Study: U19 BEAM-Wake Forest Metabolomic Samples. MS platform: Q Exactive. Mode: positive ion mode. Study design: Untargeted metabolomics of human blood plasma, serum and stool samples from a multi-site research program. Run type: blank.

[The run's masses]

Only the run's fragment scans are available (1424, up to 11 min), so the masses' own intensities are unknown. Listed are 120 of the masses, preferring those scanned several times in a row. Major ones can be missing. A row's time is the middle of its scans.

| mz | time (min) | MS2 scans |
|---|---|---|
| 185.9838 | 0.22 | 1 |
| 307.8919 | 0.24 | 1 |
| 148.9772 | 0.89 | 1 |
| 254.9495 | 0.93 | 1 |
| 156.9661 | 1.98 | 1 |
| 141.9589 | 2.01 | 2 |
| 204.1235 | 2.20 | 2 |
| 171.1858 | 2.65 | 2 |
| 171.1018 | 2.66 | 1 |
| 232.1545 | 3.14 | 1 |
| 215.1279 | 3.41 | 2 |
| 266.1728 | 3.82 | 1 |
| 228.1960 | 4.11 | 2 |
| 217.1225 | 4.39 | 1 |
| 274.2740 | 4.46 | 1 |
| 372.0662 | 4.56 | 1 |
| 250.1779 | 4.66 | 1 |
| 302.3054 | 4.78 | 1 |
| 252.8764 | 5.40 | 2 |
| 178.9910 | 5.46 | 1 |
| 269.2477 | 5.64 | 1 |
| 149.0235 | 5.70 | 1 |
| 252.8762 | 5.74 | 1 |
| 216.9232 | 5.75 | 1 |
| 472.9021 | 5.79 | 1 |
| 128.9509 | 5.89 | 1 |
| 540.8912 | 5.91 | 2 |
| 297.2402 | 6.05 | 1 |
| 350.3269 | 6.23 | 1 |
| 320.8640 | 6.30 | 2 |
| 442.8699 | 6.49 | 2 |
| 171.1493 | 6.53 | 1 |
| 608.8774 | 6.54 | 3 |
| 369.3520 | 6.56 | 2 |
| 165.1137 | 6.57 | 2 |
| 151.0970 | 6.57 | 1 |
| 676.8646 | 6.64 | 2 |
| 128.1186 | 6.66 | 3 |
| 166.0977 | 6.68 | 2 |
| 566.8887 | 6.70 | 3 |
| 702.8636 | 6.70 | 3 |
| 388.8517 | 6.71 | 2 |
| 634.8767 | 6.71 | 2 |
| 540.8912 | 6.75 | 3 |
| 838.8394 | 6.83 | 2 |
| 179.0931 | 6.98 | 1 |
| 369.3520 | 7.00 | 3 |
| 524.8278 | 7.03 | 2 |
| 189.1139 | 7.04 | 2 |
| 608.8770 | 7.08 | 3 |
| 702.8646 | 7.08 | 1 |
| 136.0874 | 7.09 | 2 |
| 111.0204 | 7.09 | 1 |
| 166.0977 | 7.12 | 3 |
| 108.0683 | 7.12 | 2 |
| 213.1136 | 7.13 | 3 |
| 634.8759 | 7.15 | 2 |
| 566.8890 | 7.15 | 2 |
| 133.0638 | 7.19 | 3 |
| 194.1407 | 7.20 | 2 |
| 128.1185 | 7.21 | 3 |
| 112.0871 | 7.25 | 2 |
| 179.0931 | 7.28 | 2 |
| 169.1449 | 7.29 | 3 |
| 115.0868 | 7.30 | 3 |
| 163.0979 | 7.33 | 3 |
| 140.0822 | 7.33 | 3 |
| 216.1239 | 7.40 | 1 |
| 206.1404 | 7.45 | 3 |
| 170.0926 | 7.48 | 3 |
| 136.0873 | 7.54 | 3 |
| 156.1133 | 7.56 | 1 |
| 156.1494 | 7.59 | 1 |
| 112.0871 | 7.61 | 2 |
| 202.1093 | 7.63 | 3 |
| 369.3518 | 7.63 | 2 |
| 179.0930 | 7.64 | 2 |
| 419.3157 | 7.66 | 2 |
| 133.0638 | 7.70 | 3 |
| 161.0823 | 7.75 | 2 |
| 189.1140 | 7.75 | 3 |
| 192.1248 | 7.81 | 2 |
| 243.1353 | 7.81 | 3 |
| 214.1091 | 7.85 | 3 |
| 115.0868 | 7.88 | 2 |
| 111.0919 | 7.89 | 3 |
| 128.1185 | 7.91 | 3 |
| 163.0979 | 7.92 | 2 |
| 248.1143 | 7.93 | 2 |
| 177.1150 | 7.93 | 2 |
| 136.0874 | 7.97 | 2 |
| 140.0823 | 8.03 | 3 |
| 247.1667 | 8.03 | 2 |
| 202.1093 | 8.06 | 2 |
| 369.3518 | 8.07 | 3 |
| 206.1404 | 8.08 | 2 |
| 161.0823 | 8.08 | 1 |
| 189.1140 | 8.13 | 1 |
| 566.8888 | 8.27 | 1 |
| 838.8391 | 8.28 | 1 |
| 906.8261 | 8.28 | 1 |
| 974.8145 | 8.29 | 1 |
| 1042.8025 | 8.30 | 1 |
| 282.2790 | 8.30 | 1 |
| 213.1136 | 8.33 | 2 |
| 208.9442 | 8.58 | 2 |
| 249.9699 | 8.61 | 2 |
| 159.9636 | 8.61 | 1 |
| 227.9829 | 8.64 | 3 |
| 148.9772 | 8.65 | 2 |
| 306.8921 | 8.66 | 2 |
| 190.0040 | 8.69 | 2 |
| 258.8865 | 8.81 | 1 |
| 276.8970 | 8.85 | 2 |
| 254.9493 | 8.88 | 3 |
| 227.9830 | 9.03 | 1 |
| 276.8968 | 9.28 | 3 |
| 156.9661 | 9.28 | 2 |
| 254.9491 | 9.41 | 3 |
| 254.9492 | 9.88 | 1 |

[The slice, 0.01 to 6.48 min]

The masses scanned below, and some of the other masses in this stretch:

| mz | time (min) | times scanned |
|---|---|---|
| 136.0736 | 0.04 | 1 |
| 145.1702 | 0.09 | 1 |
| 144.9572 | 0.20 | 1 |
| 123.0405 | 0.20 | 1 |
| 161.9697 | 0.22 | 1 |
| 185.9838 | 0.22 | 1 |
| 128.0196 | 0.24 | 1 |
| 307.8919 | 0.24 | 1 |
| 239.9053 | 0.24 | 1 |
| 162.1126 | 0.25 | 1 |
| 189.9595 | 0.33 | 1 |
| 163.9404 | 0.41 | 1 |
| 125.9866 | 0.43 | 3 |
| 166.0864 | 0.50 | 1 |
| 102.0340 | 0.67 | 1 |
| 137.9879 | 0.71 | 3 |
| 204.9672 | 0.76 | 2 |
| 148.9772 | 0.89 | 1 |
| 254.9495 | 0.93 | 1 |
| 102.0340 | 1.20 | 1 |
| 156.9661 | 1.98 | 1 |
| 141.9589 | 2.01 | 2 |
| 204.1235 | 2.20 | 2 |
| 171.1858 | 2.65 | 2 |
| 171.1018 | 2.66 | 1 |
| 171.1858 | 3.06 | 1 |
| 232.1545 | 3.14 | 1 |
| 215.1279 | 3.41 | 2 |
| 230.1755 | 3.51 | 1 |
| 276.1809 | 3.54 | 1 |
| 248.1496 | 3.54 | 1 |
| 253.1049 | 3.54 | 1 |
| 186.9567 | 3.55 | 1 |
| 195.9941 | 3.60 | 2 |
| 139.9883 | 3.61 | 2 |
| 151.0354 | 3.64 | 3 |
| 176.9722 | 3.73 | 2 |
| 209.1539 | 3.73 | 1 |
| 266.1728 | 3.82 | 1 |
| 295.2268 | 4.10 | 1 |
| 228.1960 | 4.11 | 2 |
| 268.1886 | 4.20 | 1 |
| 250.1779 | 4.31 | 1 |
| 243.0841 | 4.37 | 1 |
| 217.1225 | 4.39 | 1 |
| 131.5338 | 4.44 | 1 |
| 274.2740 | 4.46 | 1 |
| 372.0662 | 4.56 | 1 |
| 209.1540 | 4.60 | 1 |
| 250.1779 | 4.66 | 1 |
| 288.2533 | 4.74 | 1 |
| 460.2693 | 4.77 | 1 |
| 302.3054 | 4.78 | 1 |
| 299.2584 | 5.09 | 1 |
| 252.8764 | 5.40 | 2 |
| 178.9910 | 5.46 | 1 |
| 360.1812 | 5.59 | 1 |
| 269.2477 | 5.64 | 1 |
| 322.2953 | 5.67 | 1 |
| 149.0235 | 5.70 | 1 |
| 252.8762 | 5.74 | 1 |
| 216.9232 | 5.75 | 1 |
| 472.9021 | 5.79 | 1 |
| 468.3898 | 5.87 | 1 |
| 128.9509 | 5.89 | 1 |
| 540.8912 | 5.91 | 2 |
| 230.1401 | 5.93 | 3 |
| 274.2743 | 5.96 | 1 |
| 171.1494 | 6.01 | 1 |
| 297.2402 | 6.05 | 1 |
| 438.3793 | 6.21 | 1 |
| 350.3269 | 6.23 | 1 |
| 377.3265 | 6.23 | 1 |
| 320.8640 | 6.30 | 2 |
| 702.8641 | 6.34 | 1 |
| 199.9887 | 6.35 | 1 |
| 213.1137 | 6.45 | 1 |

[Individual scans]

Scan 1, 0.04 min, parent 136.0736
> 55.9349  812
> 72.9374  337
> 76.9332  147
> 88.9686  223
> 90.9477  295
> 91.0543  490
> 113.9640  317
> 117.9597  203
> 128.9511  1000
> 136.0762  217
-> Unknown.

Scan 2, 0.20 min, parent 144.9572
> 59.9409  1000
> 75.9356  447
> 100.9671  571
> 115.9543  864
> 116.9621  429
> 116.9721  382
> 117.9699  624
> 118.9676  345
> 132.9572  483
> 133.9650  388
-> Likely inorganic or metal-containing ion. Confidence 0.80.

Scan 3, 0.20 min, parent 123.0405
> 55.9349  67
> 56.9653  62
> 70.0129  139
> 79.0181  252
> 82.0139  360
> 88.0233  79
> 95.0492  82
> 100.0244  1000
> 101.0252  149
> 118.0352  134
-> Probably not a sample metabolite as such: magnesium adduct ion, MgC4H7N2O+. Confidence 0.60.

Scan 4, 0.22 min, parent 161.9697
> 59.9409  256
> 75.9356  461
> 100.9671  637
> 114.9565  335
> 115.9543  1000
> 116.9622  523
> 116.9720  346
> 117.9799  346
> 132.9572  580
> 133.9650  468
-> Likely inorganic or metal-containing ion. Confidence 0.80.

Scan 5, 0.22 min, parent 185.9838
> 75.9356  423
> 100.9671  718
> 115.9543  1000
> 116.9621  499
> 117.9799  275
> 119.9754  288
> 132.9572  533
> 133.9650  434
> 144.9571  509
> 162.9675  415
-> Likely inorganic or metal-containing ion. Confidence 0.80.

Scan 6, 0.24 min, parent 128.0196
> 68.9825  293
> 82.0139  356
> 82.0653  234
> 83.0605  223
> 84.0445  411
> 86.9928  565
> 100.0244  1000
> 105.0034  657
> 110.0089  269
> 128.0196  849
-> Probably not a sample metabolite as such: magnesium adduct ion, MgC3H6NO3+. Confidence 0.79.

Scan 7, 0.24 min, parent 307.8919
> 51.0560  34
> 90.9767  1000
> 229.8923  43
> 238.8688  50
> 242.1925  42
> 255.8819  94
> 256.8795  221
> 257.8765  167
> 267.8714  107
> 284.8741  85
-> Likely inorganic or metal-containing ion. Confidence 0.80.

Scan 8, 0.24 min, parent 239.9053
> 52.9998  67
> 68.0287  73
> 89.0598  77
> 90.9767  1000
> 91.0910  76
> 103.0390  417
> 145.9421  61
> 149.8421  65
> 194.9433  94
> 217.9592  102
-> Not annotated.

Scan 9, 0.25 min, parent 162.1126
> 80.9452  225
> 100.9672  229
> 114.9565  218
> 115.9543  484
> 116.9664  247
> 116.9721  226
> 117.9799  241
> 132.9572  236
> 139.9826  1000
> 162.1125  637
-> Ion formula C7H16NO3+; adduct and structure open. Much of the strong signal is not assigned to this ion.

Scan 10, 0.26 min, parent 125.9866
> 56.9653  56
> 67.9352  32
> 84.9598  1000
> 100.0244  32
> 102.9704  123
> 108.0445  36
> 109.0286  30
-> Probably not a sample metabolite as such: calcium adduct ion, CaC3H4NO2+. Confidence 0.65.

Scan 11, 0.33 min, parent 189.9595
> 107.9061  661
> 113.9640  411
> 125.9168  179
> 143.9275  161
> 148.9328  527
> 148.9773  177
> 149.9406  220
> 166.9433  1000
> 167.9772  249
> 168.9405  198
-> Likely inorganic or metal-containing ion. Confidence 0.80.

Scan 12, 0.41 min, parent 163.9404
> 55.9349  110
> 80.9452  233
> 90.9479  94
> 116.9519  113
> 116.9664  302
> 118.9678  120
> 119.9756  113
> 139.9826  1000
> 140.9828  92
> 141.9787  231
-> Likely inorganic or metal-containing ion. Confidence 0.80.

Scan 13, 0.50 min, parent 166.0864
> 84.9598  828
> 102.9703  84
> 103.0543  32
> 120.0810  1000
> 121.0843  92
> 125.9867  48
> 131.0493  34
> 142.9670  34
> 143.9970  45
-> Likely Phenylalanine, NC(Cc1ccccc1)C(=O)O (C9H11NO2, [M+H]+). A better scan would help confirm this. Confidence 0.83.
Possible structures for C9H11NO2 [M+H]+ (probability): Phenylalanine, NC(Cc1ccccc1)C(=O)O: 0.83; not listed: 0.17
Fragment ions: 120.0810: C8H10N+ phenylalanine immonium

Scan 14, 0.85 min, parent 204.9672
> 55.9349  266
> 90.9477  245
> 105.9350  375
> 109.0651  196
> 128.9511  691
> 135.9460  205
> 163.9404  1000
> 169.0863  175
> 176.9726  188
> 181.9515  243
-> Likely inorganic or metal-containing ion. Confidence 0.80.

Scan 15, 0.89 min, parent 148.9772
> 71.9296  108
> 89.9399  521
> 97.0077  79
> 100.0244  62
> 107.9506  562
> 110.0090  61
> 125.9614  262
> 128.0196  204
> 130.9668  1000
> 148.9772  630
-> Likely inorganic or metal-containing ion. Confidence 0.80.

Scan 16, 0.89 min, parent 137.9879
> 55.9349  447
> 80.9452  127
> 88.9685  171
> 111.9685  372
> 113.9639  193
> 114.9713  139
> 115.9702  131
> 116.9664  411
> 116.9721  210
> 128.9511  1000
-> Likely inorganic or metal-containing ion. Confidence 0.80.

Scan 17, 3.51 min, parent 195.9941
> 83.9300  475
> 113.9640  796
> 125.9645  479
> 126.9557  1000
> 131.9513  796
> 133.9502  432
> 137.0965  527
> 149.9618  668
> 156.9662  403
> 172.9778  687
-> Likely inorganic or metal-containing ion. Confidence 0.80.

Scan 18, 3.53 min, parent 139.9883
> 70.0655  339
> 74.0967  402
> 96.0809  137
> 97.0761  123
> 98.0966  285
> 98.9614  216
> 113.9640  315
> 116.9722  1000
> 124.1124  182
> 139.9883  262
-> Likely inorganic or metal-containing ion. Confidence 0.80.

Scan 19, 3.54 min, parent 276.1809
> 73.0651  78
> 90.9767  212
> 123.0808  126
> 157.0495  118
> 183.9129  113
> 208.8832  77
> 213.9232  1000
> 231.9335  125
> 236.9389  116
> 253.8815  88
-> Best ion formula, uncertain: C13H26NO5+. A better scan would help confirm this. Much of the strong signal is not assigned to this ion.

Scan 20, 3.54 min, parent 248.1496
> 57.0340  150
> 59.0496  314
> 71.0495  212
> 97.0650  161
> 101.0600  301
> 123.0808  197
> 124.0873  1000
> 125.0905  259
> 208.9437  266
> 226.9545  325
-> Best ion formula, uncertain: C11H22NO5+. A better scan would help confirm this.

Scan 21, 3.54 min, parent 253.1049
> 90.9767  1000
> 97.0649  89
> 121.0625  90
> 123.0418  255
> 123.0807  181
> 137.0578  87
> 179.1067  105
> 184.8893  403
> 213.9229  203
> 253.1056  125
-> Best ion formula, uncertain: C11H18NaO5+. This ion alone may not settle the call. Much of the strong signal is not assigned to this ion.

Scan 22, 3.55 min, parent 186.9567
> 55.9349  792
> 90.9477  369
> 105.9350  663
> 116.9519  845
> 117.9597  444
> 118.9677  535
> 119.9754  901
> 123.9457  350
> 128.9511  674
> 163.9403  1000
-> Likely inorganic or metal-containing ion. Confidence 0.80.

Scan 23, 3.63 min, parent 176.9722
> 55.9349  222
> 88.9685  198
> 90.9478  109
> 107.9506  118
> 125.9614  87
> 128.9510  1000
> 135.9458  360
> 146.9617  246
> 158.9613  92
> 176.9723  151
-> Likely inorganic or metal-containing ion. Confidence 0.80.

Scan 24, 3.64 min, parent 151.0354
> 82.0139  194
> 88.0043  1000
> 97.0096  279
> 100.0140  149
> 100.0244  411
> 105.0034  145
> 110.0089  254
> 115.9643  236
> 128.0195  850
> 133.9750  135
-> Probably not a sample metabolite as such: magnesium adduct ion, MgC5H7N2O2+. A better scan would help confirm this. Confidence 0.77.

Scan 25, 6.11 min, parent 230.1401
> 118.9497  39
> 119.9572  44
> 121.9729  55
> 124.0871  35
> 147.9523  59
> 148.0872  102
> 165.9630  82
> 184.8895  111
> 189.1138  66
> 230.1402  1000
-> Best ion formula, uncertain: C12H16N5+. A better scan would help confirm this.

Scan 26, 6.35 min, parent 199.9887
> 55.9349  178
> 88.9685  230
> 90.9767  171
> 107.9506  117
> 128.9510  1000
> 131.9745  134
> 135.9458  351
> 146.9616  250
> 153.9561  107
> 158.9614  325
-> Likely inorganic or metal-containing ion. Confidence 0.80.

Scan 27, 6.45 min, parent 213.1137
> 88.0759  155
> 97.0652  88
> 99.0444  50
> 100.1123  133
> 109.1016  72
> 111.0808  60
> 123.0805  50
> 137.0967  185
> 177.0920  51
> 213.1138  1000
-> Best ion formula, uncertain: C12H13N4+. This ion alone may not settle the call.

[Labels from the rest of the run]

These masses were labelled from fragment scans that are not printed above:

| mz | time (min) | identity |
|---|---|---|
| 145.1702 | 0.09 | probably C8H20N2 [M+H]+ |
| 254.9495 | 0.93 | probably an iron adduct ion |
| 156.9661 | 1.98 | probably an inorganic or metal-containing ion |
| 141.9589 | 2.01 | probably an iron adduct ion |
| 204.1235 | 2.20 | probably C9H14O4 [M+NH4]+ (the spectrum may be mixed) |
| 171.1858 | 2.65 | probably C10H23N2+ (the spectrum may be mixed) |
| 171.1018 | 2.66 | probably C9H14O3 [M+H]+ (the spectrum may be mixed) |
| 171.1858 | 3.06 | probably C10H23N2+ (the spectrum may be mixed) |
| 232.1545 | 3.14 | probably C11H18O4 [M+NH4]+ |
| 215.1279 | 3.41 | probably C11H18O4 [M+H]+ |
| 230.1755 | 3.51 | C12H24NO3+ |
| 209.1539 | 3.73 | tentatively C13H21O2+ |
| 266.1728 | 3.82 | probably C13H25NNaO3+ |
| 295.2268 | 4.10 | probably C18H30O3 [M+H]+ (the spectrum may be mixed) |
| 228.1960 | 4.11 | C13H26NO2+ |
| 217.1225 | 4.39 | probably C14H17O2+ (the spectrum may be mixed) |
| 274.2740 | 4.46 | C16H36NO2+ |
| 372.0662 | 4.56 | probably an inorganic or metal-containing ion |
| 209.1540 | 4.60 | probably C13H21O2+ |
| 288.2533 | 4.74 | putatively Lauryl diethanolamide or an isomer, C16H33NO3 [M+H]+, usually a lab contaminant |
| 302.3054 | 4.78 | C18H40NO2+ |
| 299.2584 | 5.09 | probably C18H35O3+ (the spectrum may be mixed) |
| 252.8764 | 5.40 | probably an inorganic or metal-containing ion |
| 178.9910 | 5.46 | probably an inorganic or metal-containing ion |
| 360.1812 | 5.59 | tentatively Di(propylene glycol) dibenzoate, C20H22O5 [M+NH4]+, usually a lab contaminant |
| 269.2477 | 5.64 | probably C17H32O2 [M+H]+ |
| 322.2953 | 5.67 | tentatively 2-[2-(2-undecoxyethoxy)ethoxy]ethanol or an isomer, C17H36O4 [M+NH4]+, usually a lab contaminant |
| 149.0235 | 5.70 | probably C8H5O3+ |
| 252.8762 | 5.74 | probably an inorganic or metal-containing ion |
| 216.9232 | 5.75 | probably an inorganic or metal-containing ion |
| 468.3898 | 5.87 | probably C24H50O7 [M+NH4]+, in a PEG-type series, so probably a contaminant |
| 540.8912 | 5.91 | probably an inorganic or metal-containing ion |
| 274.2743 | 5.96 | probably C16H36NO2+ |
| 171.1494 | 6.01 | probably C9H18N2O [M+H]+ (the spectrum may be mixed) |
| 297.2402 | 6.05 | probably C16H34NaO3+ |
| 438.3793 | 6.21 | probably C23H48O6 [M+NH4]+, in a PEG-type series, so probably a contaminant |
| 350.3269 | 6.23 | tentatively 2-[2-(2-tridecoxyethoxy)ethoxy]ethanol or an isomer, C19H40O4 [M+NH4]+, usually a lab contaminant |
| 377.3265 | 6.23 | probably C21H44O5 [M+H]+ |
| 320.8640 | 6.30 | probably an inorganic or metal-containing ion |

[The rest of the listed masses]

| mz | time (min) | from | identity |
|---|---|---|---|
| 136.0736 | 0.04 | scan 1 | no label |
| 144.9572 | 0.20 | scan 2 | probably an inorganic or metal-containing ion |
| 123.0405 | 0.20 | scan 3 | probably a magnesium adduct ion |
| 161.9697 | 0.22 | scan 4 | probably an inorganic or metal-containing ion |
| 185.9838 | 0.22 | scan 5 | probably an inorganic or metal-containing ion |
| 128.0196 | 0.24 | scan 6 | probably a magnesium adduct ion |
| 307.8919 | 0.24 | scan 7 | probably an inorganic or metal-containing ion |
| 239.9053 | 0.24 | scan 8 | no label |
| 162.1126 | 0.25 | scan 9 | probably C7H16NO3+ (the spectrum may be mixed) |
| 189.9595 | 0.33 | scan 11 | probably an inorganic or metal-containing ion |
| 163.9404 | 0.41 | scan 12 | probably an inorganic or metal-containing ion |
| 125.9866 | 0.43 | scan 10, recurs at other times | probably a calcium adduct ion (perhaps background, or a peak's tail) |
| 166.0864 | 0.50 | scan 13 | likely Phenylalanine, C9H11NO2 [M+H]+ |
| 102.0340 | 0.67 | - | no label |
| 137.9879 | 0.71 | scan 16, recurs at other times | probably an inorganic or metal-containing ion (perhaps background, or a peak's tail) |
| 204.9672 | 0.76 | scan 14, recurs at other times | probably an inorganic or metal-containing ion (perhaps background, or a peak's tail) |
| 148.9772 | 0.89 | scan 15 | probably an inorganic or metal-containing ion |
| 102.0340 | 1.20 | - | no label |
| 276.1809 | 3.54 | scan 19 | tentatively C13H26NO5+ (the spectrum may be mixed) |
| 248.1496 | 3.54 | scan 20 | tentatively C11H22NO5+ |
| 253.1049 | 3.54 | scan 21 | tentatively C11H18NaO5+ (the spectrum may be mixed) |
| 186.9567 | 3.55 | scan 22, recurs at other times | probably an inorganic or metal-containing ion (perhaps background, or a peak's tail) |
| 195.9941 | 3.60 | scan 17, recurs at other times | probably an inorganic or metal-containing ion (perhaps background, or a peak's tail) |
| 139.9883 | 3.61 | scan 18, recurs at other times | probably an inorganic or metal-containing ion (perhaps background, or a peak's tail) |
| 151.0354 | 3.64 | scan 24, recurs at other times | probably a magnesium adduct ion (perhaps background, or a peak's tail) |
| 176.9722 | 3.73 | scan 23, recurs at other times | probably an inorganic or metal-containing ion (perhaps background, or a peak's tail) |
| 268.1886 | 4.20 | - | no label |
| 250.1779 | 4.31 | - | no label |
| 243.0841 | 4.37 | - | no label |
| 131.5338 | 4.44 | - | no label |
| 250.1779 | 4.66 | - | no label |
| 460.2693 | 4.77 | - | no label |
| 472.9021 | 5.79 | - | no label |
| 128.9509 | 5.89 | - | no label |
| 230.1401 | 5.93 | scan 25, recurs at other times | tentatively C12H16N5+ (perhaps background, or a peak's tail) |
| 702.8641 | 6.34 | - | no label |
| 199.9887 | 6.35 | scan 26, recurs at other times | probably an inorganic or metal-containing ion (perhaps background, or a peak's tail) |
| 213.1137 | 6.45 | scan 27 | tentatively C12H13N4+ |